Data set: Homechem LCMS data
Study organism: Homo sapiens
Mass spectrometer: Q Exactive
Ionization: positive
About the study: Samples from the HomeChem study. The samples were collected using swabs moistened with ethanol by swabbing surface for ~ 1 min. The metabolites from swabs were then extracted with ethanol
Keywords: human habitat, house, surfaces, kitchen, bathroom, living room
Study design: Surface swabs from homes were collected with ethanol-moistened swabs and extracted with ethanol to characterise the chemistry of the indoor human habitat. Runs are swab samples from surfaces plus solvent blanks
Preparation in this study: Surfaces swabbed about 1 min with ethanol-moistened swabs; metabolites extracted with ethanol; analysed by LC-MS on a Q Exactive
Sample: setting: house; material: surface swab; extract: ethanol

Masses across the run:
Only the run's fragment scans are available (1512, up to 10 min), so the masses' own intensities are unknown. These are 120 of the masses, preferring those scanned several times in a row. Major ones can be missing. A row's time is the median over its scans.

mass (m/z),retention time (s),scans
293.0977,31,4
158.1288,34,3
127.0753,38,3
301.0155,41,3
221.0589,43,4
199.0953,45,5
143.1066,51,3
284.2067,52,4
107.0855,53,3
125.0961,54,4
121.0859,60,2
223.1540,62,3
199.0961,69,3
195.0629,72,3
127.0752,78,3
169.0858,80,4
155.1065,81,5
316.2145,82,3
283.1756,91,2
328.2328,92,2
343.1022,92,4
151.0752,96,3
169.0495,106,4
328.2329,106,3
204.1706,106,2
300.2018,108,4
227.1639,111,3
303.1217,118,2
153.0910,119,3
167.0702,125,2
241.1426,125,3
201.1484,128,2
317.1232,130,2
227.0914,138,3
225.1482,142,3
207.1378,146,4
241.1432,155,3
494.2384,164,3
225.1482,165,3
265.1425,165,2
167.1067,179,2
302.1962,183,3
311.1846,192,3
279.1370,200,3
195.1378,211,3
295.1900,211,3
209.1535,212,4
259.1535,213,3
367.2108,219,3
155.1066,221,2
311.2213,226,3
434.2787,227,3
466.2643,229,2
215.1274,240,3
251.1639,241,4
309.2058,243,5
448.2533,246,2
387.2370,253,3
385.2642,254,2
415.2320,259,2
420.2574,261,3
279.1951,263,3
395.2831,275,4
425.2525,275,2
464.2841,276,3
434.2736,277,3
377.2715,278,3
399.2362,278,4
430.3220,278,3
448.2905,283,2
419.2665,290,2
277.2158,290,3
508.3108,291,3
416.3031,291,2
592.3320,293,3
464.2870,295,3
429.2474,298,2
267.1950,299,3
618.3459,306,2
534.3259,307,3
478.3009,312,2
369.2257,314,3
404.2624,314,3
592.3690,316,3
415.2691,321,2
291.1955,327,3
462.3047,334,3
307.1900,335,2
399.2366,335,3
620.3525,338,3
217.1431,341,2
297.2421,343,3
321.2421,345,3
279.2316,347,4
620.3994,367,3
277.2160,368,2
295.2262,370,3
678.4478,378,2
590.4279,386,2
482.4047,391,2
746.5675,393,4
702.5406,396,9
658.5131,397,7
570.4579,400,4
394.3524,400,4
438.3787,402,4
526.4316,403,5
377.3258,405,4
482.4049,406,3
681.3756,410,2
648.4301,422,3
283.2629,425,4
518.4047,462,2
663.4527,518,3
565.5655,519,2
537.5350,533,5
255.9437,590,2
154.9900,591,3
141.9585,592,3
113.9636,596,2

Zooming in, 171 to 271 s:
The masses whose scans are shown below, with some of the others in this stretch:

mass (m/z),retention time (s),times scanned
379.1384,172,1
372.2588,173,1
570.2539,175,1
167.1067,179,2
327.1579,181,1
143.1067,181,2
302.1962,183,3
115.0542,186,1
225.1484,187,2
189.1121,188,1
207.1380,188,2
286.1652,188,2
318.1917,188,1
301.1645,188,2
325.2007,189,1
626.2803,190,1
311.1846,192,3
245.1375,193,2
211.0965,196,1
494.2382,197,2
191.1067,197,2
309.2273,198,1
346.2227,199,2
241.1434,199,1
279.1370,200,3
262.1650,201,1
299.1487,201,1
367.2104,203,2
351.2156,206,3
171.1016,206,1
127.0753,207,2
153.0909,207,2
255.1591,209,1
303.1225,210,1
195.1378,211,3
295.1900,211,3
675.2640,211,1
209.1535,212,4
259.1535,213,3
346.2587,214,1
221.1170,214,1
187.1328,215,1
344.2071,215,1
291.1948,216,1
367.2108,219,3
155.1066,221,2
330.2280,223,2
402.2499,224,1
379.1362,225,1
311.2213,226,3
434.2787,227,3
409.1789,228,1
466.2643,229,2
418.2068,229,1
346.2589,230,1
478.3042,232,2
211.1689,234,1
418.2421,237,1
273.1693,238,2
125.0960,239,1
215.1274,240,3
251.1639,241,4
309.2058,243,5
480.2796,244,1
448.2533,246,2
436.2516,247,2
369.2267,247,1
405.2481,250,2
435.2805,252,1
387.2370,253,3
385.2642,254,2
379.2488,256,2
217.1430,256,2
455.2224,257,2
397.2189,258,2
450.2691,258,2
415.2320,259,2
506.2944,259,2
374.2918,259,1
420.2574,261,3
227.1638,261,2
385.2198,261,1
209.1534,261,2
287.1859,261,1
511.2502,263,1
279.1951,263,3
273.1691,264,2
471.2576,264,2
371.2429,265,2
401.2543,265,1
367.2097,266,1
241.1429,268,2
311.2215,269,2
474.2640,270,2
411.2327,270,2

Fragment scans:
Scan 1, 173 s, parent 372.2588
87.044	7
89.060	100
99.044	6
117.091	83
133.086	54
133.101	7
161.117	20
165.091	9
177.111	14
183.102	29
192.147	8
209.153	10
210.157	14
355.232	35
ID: [M+NH4]+ of C16H34O8; best candidate, uncertain: CCOCCOCCOCCOCCOCCOCCOCCO.
Peak formulas, by exact mass: m/z 87.044 C4H7O2+; m/z 89.060 C4H9O2+; m/z 99.044 C5H7O2+; m/z 117.091 C6H13O2+; m/z 133.086 C6H13O3+; m/z 133.101 C10H13+; m/z 161.117 C8H17O3+; m/z 165.091 C10H13O2+; m/z 177.111 C8H17O4+; m/z 183.102 C10H15O3+; m/z 209.153 C13H21O2+; m/z 355.232 C16H35O8+ (loss of NH3)
Chance of each structure for C16H34O8 [M+NH4]+: CCOCCOCCOCCOCCOCCOCCOCCO, p=68%; other, p=32%

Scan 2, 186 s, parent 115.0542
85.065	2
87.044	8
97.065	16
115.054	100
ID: Best ion formula, uncertain: C9H7+. May be an in-source fragment.

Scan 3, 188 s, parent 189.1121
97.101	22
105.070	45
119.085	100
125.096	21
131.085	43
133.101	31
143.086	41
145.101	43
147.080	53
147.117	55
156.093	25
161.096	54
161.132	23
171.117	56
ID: Ion C9H17O4+, likely [M+H]+ of C9H16O4; structure open.

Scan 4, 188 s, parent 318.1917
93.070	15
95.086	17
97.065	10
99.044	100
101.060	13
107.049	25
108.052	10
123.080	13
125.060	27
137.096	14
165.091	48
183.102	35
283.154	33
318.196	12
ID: Ion C15H28NO6+, likely [M+NH4]+ of C15H24O6; structure open.
Peak formulas, by exact mass: m/z 93.070 C7H9+; m/z 95.086 C7H11+; m/z 97.065 C6H9O+; m/z 99.044 C5H7O2+; m/z 101.060 C5H9O2+; m/z 107.049 C7H7O+; m/z 123.080 C8H11O+ (loss of C7H17NO5); m/z 125.060 C7H9O2+ (loss of C8H19NO4); m/z 137.096 C9H13O+ (loss of C6H15NO5); m/z 165.091 C10H13O2+; m/z 183.102 C10H15O3+ (loss of C5H13NO3); m/z 283.154 C15H23O5+ (loss of H2O + NH3)

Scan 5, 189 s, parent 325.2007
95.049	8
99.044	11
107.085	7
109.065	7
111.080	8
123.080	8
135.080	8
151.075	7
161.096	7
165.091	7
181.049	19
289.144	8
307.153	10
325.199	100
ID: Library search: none. No confident formula. Low-mass fragments fit 151.075 C9H11O2+, 123.080 C8H11O+, 111.080 C7H11O+, 109.065 C7H9O+, 107.085 C8H11+, 99.044 C5H7O2+, 95.049 C6H7O+.

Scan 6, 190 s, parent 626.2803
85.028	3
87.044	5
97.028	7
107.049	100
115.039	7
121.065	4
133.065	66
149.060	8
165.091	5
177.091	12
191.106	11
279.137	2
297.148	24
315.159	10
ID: Ion C30H44NO13+, likely [M+NH4]+ of C30H40O13; structure open.
Peak formulas, by exact mass: m/z 87.044 C4H7O2+; m/z 97.028 C5H5O2+; m/z 107.049 C7H7O+; m/z 115.039 C5H7O3+; m/z 133.065 C9H9O+; m/z 149.060 C9H9O2+; m/z 165.091 C10H13O2+; m/z 177.091 C11H13O2+; m/z 191.106 C12H15O2+; m/z 297.148 C19H21O3+; m/z 315.159 C19H23O4+
Chance of each structure for C30H40O13 [M+NH4]+: O=C(CCc1ccc(O)cc1)CC(CCc1ccc(O)cc1)OC1OC(CO)C(O)C(O)C1OC1OCC(O)(CO)C1O, p=5%; O=C(CCc1ccc(O)cc1)CC(CCc1ccc(O)cc1)OC1OC(COC2OC(CO)C(O)C2O)C(O)C(O)C1O, p=4%; O=C(CCc1ccc(O)cc1)CC(CCc1ccc(O)cc1)OC1OC(COC2OCC(O)(CO)C2O)C(O)C(O)C1O, p=4%; O=C(CCc1ccc(O)cc1)CC(CCc1ccc(O)cc1)OC1OCC(O)C(OC2OC(CO)C(O)C(O)C2O)C1O, p=3%; other, p=84%

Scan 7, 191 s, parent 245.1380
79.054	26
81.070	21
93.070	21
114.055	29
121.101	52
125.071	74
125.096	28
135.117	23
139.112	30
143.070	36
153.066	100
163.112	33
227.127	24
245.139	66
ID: Best ion formula, uncertain: C12H21O5+.
Peak formulas, by exact mass: m/z 79.054 C6H7+ (loss of C6H14O5); m/z 81.070 C6H9+ (loss of C6H12O5); m/z 93.070 C7H9+ (loss of C5H12O5); m/z 121.101 C9H13+ (loss of C3H8O5); m/z 135.117 C10H15+ (loss of C2H6O5); m/z 139.112 C9H15O+ (loss of C3H6O4); m/z 143.070 C7H11O3+ (loss of C5H10O2); m/z 163.112 C11H15O+; m/z 227.127 C12H19O4+ (loss of H2O); m/z 245.139 C12H21O5+ precursor

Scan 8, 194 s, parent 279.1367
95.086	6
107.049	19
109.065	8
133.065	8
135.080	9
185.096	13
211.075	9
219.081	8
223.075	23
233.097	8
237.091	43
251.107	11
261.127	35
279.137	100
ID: Ion C19H19O2+, likely [M+H]+ of C19H18O2; structure open.
Peak formulas, by exact mass: m/z 95.086 C7H11+ (loss of C12H8O2); m/z 107.049 C7H7O+ (loss of C12H12O); m/z 109.065 C7H9O+ (loss of C12H10O); m/z 133.065 C9H9O+ (loss of C10H10O); m/z 185.096 C13H13O+ (loss of C6H6O); m/z 211.075 C14H11O2+ (loss of C5H8); m/z 219.081 C16H11O+ (loss of C3H8O); m/z 223.075 C15H11O2+ (loss of C4H8); m/z 233.097 C17H13O+ (loss of C2H6O); m/z 237.091 C16H13O2+ (loss of C3H6); m/z 251.107 C17H15O2+ (loss of C2H4); m/z 261.127 C19H17O+ (loss of H2O); m/z 279.137 C19H19O2+ precursor
Chance of each structure for C19H18O2 [M+H]+: Oc1ccc2cc1-c1cc(ccc1O)CCC=CC=CC2, p=10%; other, p=90%

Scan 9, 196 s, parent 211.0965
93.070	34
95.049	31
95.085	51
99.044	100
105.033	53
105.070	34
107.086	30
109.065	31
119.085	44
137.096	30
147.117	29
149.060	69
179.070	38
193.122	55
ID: [M+H]+ of C11H14O4; best candidate, uncertain: 2-(2-Hydroxyethoxy)ethyl benzoate, O=C(OCCOCCO)c1ccccc1.
Peak formulas, by exact mass: m/z 93.070 C7H9+ (loss of C4H6O4); m/z 95.049 C6H7O+ (loss of C5H8O3); m/z 95.085 C7H11+ (loss of C4H4O4); m/z 99.044 C5H7O2+ (loss of C6H8O2); m/z 105.033 C7H5O+ (loss of C4H10O3); m/z 105.070 C8H9+ (loss of C3H6O4); m/z 107.086 C8H11+ (loss of C3H4O4); m/z 109.065 C7H9O+ (loss of C4H6O3); m/z 119.085 C9H11+ (loss of C2H4O4); m/z 137.096 C9H13O+ (loss of C2H2O3); m/z 149.060 C9H9O2+ (loss of C2H6O2); m/z 179.070 C10H11O3+ (loss of CH4O)
Chance of each structure for C11H14O4 [M+H]+: 2-(2-Hydroxyethoxy)ethyl benzoate, O=C(OCCOCCO)c1ccccc1, p=53%; other, p=47%

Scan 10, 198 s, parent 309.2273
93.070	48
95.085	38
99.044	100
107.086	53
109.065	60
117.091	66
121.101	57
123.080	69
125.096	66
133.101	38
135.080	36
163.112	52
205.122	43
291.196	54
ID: Ion C15H33O6+, likely [M+H]+ of C15H32O6; structure open. This scan alone may not settle the call.
Peak formulas, by exact mass: m/z 93.070 C7H9+; m/z 95.085 C7H11+; m/z 99.044 C5H7O2+; m/z 107.086 C8H11+; m/z 109.065 C7H9O+; m/z 117.091 C6H13O2+ (loss of C9H20O4); m/z 121.101 C9H13+; m/z 123.080 C8H11O+; m/z 133.101 C10H13+; m/z 163.112 C11H15O+

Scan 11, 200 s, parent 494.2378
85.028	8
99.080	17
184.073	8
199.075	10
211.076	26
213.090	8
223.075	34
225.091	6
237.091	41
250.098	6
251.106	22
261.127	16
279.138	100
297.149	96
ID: The ion is C25H36NO9+.
Peak formulas, by exact mass: m/z 85.028 C4H5O2+; m/z 99.080 C6H11O+; m/z 199.075 C13H11O2+; m/z 211.076 C14H11O2+; m/z 213.090 C14H13O2+; m/z 223.075 C15H11O2+; m/z 225.091 C15H13O2+; m/z 237.091 C16H13O2+; m/z 251.106 C17H15O2+; m/z 261.127 C19H17O+; m/z 297.149 C19H21O3+ (loss of C6H15NO6)

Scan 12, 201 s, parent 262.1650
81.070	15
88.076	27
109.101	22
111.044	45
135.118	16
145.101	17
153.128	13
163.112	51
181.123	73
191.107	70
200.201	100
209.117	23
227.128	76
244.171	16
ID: The ion is C12H24NO5+.
Peak formulas, by exact mass: m/z 81.070 C6H9+ (loss of C6H15NO5); m/z 109.101 C8H13+ (loss of C4H11NO5); m/z 111.044 C6H7O2+; m/z 135.118 C10H15+; m/z 145.101 C11H13+; m/z 153.128 C10H17O+ (loss of C2H7NO4); m/z 163.112 C11H15O+; m/z 181.123 C11H17O2+; m/z 191.107 C12H15O2+; m/z 209.117 C12H17O3+ (loss of 2 H2O + NH3); m/z 227.128 C12H19O4+ (loss of H2O + NH3)

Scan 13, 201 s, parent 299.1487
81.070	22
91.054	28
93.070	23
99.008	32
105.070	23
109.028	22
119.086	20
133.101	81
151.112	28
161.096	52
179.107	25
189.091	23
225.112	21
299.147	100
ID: Ion C15H23O6+, likely [M+H]+ of C15H22O6; structure open.
Peak formulas, by exact mass: m/z 81.070 C6H9+; m/z 91.054 C7H7+; m/z 93.070 C7H9+; m/z 99.008 C4H3O3+; m/z 105.070 C8H9+ (loss of C7H14O6); m/z 109.028 C6H5O2+ (loss of C9H18O4); m/z 119.086 C9H11+ (loss of C6H12O6); m/z 133.101 C10H13+ (loss of C5H10O6); m/z 151.112 C10H15O+ (loss of C5H8O5); m/z 161.096 C11H13O+ (loss of C4H10O5); m/z 179.107 C11H15O2+ (loss of C4H8O4); m/z 189.091 C12H13O2+; m/z 225.112 C12H17O4+ (loss of C3H6O2); m/z 299.147 C15H23O6+ precursor

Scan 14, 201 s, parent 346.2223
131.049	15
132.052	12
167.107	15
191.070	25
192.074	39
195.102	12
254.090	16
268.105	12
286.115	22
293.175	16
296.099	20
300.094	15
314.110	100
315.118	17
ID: Ion C17H32NO6+, likely [M+NH4]+ of C17H28O6; structure open. Much of the strong signal is not assigned to this ion.

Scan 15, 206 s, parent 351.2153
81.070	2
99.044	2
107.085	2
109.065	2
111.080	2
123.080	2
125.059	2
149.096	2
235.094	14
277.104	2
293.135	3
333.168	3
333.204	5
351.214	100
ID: Best ion formula, uncertain: C18H32NaO5+.
Peak formulas, by exact mass: m/z 81.070 C6H9+; m/z 99.044 C5H7O2+; m/z 107.085 C8H11+; m/z 109.065 C7H9O+; m/z 111.080 C7H11O+; m/z 123.080 C8H11O+; m/z 125.059 C7H9O2+; m/z 149.096 C10H13O+; m/z 235.094 C11H16NaO4+ (loss of C7H16O); m/z 293.135 C14H22NaO5+ (loss of C4H10); m/z 333.204 C18H30NaO4+ (loss of H2O); m/z 351.214 C18H32NaO5+ precursor

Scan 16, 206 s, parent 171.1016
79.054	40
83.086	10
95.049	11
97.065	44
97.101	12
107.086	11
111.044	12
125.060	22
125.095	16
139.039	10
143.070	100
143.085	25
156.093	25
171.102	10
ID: Ion C9H15O3+, likely [M+H]+ of C9H14O3; structure open.
Peak formulas, by exact mass: m/z 79.054 C6H7+ (loss of C3H8O3); m/z 83.086 C6H11+ (loss of C3H4O3); m/z 95.049 C6H7O+ (loss of C3H8O2); m/z 97.065 C6H9O+ (loss of C3H6O2); m/z 97.101 C7H13+ (loss of C2H2O3); m/z 107.086 C8H11+ (loss of CH2O2 + H2O); m/z 111.044 C6H7O2+ (loss of C3H8O); m/z 125.060 C7H9O2+ (loss of C2H6O); m/z 143.070 C7H11O3+ (loss of C2H4); m/z 171.102 C9H15O3+ precursor

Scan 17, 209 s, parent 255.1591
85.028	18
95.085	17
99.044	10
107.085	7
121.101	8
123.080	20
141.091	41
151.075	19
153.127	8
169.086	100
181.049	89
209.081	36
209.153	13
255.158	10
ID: Ion C14H23O4+, likely [M+H]+ of C14H22O4; structure open.
Peak formulas, by exact mass: m/z 85.028 C4H5O2+ (loss of C10H18O2); m/z 95.085 C7H11+ (loss of C7H12O4); m/z 99.044 C5H7O2+ (loss of C9H16O2); m/z 107.085 C8H11+ (loss of C6H12O4); m/z 121.101 C9H13+ (loss of C5H10O4); m/z 123.080 C8H11O+ (loss of C6H12O3); m/z 141.091 C8H13O2+ (loss of C6H10O2); m/z 151.075 C9H11O2+ (loss of C5H12O2); m/z 153.127 C10H17O+ (loss of C4H6O3); m/z 169.086 C9H13O3+ (loss of C5H10O); m/z 209.153 C13H21O2+ (loss of CH2O2); m/z 255.158 C14H23O4+ precursor

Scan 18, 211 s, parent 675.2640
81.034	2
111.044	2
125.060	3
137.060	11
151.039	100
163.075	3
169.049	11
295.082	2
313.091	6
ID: Tentatively COc1cc(CC(CO)C(CO)Cc2ccc(OC3OC(COC(=O)c4ccc(O)c(OC)c4)C(O)C(O)C3O)c(OC)c2)ccc1O or a related isomer (C34H42O14, [M+H]+).
Peak formulas, by exact mass: m/z 137.060 C8H9O2+; m/z 151.039 C8H7O3+; m/z 169.049 C8H9O4+; m/z 313.091 C14H17O8+
Chance of each structure for C34H42O14 [M+H]+: COc1cc(CC(CO)C(CO)Cc2ccc(OC3OC(COC(=O)c4ccc(O)c(OC)c4)C(O)C(O)C3O)c(OC)c2)ccc1O, p=41%; other, p=59%

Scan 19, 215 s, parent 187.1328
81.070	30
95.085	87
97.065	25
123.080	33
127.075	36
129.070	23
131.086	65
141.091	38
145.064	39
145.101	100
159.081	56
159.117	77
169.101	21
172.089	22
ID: Ion C10H19O3+, likely [M+H]+ of C10H18O3; structure open.

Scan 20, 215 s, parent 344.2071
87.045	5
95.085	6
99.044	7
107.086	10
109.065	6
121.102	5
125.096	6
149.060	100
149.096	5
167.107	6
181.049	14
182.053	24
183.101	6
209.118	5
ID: Best ion formula, uncertain: C17H30NO6+. This ion alone may not settle the call.
Peak formulas, by exact mass: m/z 87.045 C4H7O2+; m/z 95.085 C7H11+; m/z 99.044 C5H7O2+; m/z 107.086 C8H11+; m/z 109.065 C7H9O+; m/z 121.102 C9H13+; m/z 149.060 C9H9O2+; m/z 149.096 C10H13O+ (loss of C7H17NO5); m/z 167.107 C10H15O2+ (loss of C7H15NO4); m/z 181.049 C9H9O4+; m/z 183.101 C10H15O3+ (loss of C7H15NO3); m/z 209.118 C12H17O3+ (loss of C5H13NO3)

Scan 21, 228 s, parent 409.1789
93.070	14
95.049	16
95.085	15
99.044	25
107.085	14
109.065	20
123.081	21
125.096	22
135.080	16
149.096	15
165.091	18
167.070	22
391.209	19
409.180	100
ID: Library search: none. Formula candidates: C28H25O3+, score 0.64. Under C28H25O3+: assigned product ions: 167.070 C9H11O3+, 165.091 C10H13O2+, 149.096 C10H13O+, 123.081 C8H11O+, 109.065 C7H9O+, 107.085 C8H11+, 99.044 C5H7O2+, 95.085 C7H11+, 95.049 C6H7O+, 93.070 C7H9+.

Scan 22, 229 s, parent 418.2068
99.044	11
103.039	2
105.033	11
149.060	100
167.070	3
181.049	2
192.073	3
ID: Tentatively O=C(O)COCCOCCOCCOCCOCCOC(=O)c1ccccc1 or a related isomer (C19H28O9, [M+NH4]+).
Peak formulas, by exact mass: m/z 99.044 C5H7O2+; m/z 105.033 C7H5O+; m/z 149.060 C9H9O2+
Chance of each structure for C19H28O9 [M+NH4]+: O=C(O)COCCOCCOCCOCCOCCOC(=O)c1ccccc1, p=40%; other, p=60%

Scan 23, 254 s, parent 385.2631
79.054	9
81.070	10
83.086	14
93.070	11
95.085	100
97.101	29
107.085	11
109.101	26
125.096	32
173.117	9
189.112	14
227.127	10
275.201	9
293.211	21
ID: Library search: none. No confident formula. Low-mass fragments fit 173.117 C9H17O3+, 109.101 C8H13+, 107.085 C8H11+, 97.101 C7H13+, 95.085 C7H11+, 93.070 C7H9+, 83.086 C6H11+, 81.070 C6H9+, 79.054 C6H7+.

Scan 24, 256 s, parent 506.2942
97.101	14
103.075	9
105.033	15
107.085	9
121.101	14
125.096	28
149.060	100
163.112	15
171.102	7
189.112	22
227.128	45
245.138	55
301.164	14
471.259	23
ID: Best ion formula, uncertain: C24H44NO10+. This scan alone may not settle the call.
Peak formulas, by exact mass: m/z 97.101 C7H13+; m/z 103.075 C5H11O2+; m/z 105.033 C7H5O+; m/z 107.085 C8H11+; m/z 121.101 C9H13+; m/z 149.060 C9H9O2+; m/z 163.112 C11H15O+; m/z 171.102 C9H15O3+; m/z 189.112 C9H17O4+; m/z 227.128 C12H19O4+; m/z 245.138 C12H21O5+; m/z 301.164 C15H25O6+; m/z 471.259 C24H39O9+ (loss of H2O + NH3)

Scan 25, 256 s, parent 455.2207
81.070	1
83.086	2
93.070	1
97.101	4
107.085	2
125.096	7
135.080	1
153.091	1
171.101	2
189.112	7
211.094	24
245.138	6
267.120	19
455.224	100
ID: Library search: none. No confident formula. Low-mass fragments fit 171.101 C9H15O3+, 107.085 C8H11+, 97.101 C7H13+, 83.086 C6H11+.

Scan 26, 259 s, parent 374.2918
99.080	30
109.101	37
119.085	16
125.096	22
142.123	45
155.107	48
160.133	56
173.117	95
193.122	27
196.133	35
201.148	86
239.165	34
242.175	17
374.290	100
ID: Best ion formula, uncertain: C20H40NO5+.
Peak formulas, by exact mass: m/z 99.080 C6H11O+; m/z 109.101 C8H13+; m/z 119.085 C9H11+; m/z 142.123 C8H16NO+; m/z 155.107 C9H15O2+; m/z 160.133 C8H18NO2+; m/z 173.117 C9H17O3+; m/z 193.122 C12H17O2+; m/z 196.133 C11H18NO2+; m/z 201.148 C11H21O3+ (loss of C9H19NO2); m/z 242.175 C13H24NO3+ (loss of C7H16O2); m/z 374.290 C20H40NO5+ precursor

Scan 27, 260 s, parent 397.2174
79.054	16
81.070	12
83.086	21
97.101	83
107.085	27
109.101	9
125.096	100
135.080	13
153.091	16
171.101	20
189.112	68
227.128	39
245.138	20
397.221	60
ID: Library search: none. No confident formula. Low-mass fragments fit 171.101 C9H15O3+, 109.101 C8H13+, 107.085 C8H11+, 97.101 C7H13+, 83.086 C6H11+, 81.070 C6H9+, 79.054 C6H7+.

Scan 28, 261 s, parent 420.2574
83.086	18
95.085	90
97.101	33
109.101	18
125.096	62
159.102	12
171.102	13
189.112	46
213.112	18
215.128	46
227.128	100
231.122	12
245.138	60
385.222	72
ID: Best ion formula, uncertain: C20H38NO8+.
Peak formulas, by exact mass: m/z 83.086 C6H11+; m/z 95.085 C7H11+; m/z 97.101 C7H13+; m/z 109.101 C8H13+; m/z 159.102 C8H15O3+; m/z 171.102 C9H15O3+; m/z 189.112 C9H17O4+; m/z 213.112 C11H17O4+; m/z 215.128 C11H19O4+; m/z 227.128 C12H19O4+ (loss of C8H19NO4); m/z 231.122 C11H19O5+ (loss of C9H19NO3); m/z 245.138 C12H21O5+ (loss of C8H17NO3); m/z 385.222 C20H33O7+ (loss of H2O + NH3)

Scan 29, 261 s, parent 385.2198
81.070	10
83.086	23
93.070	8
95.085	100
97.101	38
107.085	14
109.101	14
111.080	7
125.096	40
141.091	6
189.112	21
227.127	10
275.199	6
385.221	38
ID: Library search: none. Formula candidates: C18H34NaO7+, score 0.17. Low-mass fragments fit 141.091 C8H13O2+, 111.080 C7H11O+, 109.101 C8H13+, 107.085 C8H11+, 97.101 C7H13+, 95.085 C7H11+, 93.070 C7H9+, 83.086 C6H11+, 81.070 C6H9+.

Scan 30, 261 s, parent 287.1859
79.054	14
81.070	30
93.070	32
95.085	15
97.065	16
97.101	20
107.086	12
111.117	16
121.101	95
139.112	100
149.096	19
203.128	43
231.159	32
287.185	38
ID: Ion C15H27O5+, likely [M+H]+ of C15H26O5; structure open.
Peak formulas, by exact mass: m/z 79.054 C6H7+; m/z 81.070 C6H9+; m/z 93.070 C7H9+ (loss of C8H18O5); m/z 95.085 C7H11+ (loss of C8H16O5); m/z 97.065 C6H9O+ (loss of C9H18O4); m/z 97.101 C7H13+ (loss of C8H14O5); m/z 107.086 C8H11+ (loss of C7H16O5); m/z 111.117 C8H15+ (loss of C7H12O5); m/z 121.101 C9H13+ (loss of C6H14O5); m/z 139.112 C9H15O+ (loss of C6H12O4); m/z 149.096 C10H13O+; m/z 203.128 C10H19O4+ (loss of C5H8O); m/z 231.159 C12H23O4+ (loss of C3H4O); m/z 287.185 C15H27O5+ precursor

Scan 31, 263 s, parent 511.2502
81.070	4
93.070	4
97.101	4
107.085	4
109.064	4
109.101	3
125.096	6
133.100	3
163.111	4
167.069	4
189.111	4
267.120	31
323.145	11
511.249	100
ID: Best ion formula, uncertain: C24H40NaO10+.
Peak formulas, by exact mass: m/z 81.070 C6H9+; m/z 93.070 C7H9+; m/z 97.101 C7H13+; m/z 107.085 C8H11+; m/z 109.064 C7H9O+; m/z 109.101 C8H13+; m/z 133.100 C10H13+; m/z 163.111 C11H15O+; m/z 167.069 C9H11O3+; m/z 189.111 C9H17O4+; m/z 267.120 C12H20NaO5+; m/z 323.145 C15H24NaO6+ (loss of C9H16O4); m/z 511.249 C24H40NaO10+ precursor

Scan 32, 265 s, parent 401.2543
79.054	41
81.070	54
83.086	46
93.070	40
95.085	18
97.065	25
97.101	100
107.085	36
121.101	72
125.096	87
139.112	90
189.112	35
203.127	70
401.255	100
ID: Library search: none. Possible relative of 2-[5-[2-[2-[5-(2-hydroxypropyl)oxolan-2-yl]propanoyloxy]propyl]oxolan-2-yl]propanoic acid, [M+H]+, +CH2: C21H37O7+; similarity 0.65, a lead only. Formula candidates: C21H37O7+, score 0.77; C22H33N4O3+, score 0.23. The first would be C21H36O7 as [M+H]+. Under C21H37O7+: fragments: 203.127 C10H19O4+, 189.112 C9H17O4+, 139.112 C9H15O+, 121.101 C9H13+, 107.085 C8H11+, 97.101 C7H13+, 97.065 C6H9O+, 95.085 C7H11+, 93.070 C7H9+, 83.086 C6H11+, 81.070 C6H9+, 79.054 C6H7+.

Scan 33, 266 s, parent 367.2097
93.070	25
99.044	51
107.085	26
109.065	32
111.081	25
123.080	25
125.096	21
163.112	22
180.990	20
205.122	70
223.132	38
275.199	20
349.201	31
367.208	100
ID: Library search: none. No confident formula. Low-mass fragments fit 163.112 C11H15O+, 123.080 C8H11O+, 111.081 C7H11O+, 109.065 C7H9O+, 107.085 C8H11+, 99.044 C5H7O2+, 93.070 C7H9+.

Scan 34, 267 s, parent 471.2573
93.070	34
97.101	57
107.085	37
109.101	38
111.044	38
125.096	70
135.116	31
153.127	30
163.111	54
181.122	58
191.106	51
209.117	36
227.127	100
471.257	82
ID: Ion C24H39O9+, likely [M+H]+ of C24H38O9; structure open.
Peak formulas, by exact mass: m/z 93.070 C7H9+; m/z 97.101 C7H13+; m/z 107.085 C8H11+; m/z 109.101 C8H13+; m/z 111.044 C6H7O2+; m/z 135.116 C10H15+; m/z 153.127 C10H17O+; m/z 163.111 C11H15O+; m/z 181.122 C11H17O2+; m/z 191.106 C12H15O2+; m/z 209.117 C12H17O3+; m/z 227.127 C12H19O4+; m/z 471.257 C24H39O9+ precursor

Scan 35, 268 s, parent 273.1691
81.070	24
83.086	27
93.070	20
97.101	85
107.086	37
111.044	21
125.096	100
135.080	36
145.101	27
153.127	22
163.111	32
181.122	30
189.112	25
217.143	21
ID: Best ion formula, uncertain: C14H25O5+.
Peak formulas, by exact mass: m/z 81.070 C6H9+ (loss of C8H16O5); m/z 83.086 C6H11+ (loss of C8H14O5); m/z 93.070 C7H9+ (loss of C7H16O5); m/z 97.101 C7H13+ (loss of C7H12O5); m/z 107.086 C8H11+ (loss of C6H14O5); m/z 111.044 C6H7O2+ (loss of C8H18O3); m/z 145.101 C11H13+; m/z 153.127 C10H17O+ (loss of C4H8O4); m/z 163.111 C11H15O+; m/z 181.122 C11H17O2+ (loss of C3H8O3); m/z 189.112 C9H17O4+ (loss of C5H8O); m/z 217.143 C11H21O4+ (loss of C3H4O)

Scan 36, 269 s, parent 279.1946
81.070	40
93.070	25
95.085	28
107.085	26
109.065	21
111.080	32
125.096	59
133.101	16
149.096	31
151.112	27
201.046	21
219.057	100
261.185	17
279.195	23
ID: The ion is C17H27O3+.
Peak formulas, by exact mass: m/z 81.070 C6H9+ (loss of C11H18O3); m/z 93.070 C7H9+ (loss of C10H18O3); m/z 95.085 C7H11+ (loss of C10H16O3); m/z 107.085 C8H11+ (loss of C9H16O3); m/z 109.065 C7H9O+ (loss of C10H18O2); m/z 111.080 C7H11O+ (loss of C10H16O2); m/z 133.101 C10H13+ (loss of C7H14O3); m/z 149.096 C10H13O+ (loss of C7H14O2); m/z 151.112 C10H15O+ (loss of C7H12O2); m/z 261.185 C17H25O2+ (loss of H2O); m/z 279.195 C17H27O3+ precursor

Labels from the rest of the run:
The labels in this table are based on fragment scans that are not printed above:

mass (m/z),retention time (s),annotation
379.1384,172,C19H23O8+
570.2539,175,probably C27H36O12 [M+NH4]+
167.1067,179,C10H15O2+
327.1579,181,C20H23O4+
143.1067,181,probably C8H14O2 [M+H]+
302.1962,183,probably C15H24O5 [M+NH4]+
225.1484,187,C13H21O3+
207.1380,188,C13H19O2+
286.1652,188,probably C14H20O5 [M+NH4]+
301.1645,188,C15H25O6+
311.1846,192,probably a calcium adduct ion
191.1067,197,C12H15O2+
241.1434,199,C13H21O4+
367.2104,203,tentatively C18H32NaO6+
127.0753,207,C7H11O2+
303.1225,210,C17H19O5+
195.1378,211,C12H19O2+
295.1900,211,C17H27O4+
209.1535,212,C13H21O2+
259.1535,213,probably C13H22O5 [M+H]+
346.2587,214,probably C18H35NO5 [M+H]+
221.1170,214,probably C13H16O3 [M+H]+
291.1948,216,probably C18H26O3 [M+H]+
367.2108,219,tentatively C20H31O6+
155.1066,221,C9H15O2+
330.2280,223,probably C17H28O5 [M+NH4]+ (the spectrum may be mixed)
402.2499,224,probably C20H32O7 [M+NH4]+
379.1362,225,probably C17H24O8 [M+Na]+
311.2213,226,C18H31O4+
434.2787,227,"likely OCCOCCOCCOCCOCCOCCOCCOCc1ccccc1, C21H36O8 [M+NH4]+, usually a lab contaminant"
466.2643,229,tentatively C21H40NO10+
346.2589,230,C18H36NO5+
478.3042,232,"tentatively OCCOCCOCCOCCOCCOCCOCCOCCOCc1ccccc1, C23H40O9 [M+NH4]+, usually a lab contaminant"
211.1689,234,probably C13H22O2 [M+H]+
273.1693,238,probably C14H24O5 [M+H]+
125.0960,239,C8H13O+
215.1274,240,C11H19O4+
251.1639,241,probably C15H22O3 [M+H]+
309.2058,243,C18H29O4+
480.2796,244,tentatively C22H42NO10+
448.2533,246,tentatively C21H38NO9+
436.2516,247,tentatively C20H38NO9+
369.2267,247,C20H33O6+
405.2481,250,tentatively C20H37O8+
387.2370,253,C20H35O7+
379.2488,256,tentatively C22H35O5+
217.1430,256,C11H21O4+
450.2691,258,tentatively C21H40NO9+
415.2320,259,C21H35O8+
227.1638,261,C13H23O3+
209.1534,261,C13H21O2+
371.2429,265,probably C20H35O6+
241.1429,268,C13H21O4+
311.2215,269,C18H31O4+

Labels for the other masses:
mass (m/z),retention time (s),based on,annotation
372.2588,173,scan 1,"tentatively CCOCCOCCOCCOCCOCCOCCOCCO, C16H34O8 [M+NH4]+, usually a lab contaminant"
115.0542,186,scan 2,tentatively C9H7+
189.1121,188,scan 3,probably C9H16O4 [M+H]+
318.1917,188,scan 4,probably C15H24O6 [M+NH4]+
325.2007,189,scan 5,unknown
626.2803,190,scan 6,probably C30H40O13 [M+NH4]+
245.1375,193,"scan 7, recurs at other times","tentatively C12H21O5+ (perhaps background, or a peak's tail)"
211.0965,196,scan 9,"tentatively 2-(2-Hydroxyethoxy)ethyl benzoate, C11H14O4 [M+H]+, usually a lab contaminant"
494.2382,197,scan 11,C25H36NO9+
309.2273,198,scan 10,probably C15H32O6 [M+H]+
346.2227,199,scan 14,probably C17H28O6 [M+NH4]+ (the spectrum may be mixed)
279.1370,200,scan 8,probably C19H18O2 [M+H]+
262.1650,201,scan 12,C12H24NO5+
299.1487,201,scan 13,probably C15H22O6 [M+H]+
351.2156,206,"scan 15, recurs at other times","tentatively C18H32NaO5+ (perhaps background, or a peak's tail)"
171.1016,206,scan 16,probably C9H14O3 [M+H]+
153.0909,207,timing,probably [M+H-H2O]+ of the molecule that gives 171.1016 (C9H14O3)
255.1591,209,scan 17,probably C14H22O4 [M+H]+
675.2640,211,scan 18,"tentatively COc1cc(CC(CO)C(CO)Cc2ccc(OC3OC(COC(=O)c4ccc(O)c(OC)c4)C(O)C(O)C3O)c(OC)c2)ccc1O or an isomer, C34H42O14 [M+H]+"
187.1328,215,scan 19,probably C10H18O3 [M+H]+
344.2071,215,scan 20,tentatively C17H30NO6+
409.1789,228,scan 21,unknown
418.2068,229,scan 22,"tentatively O=C(O)COCCOCCOCCOCCOCCOC(=O)c1ccccc1 or an isomer, C19H28O9 [M+NH4]+, usually a lab contaminant"
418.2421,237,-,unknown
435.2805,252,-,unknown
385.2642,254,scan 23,unknown
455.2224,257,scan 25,unknown
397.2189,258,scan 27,unknown
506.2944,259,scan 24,tentatively C24H44NO10+
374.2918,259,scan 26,tentatively C20H40NO5+
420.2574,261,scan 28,tentatively C20H38NO8+
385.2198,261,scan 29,unknown
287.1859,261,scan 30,probably C15H26O5 [M+H]+
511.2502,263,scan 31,tentatively C24H40NaO10+
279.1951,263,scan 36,C17H27O3+
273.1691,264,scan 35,tentatively C14H25O5+
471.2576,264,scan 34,probably C24H38O9 [M+H]+
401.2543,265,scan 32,unknown
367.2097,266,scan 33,unknown
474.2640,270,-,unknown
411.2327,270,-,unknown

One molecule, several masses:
- At 206 s, 2 masses probably come from one molecule, C9H14O3: 171.1016 [M+H]+ and 153.0909 [M+H-H2O]+.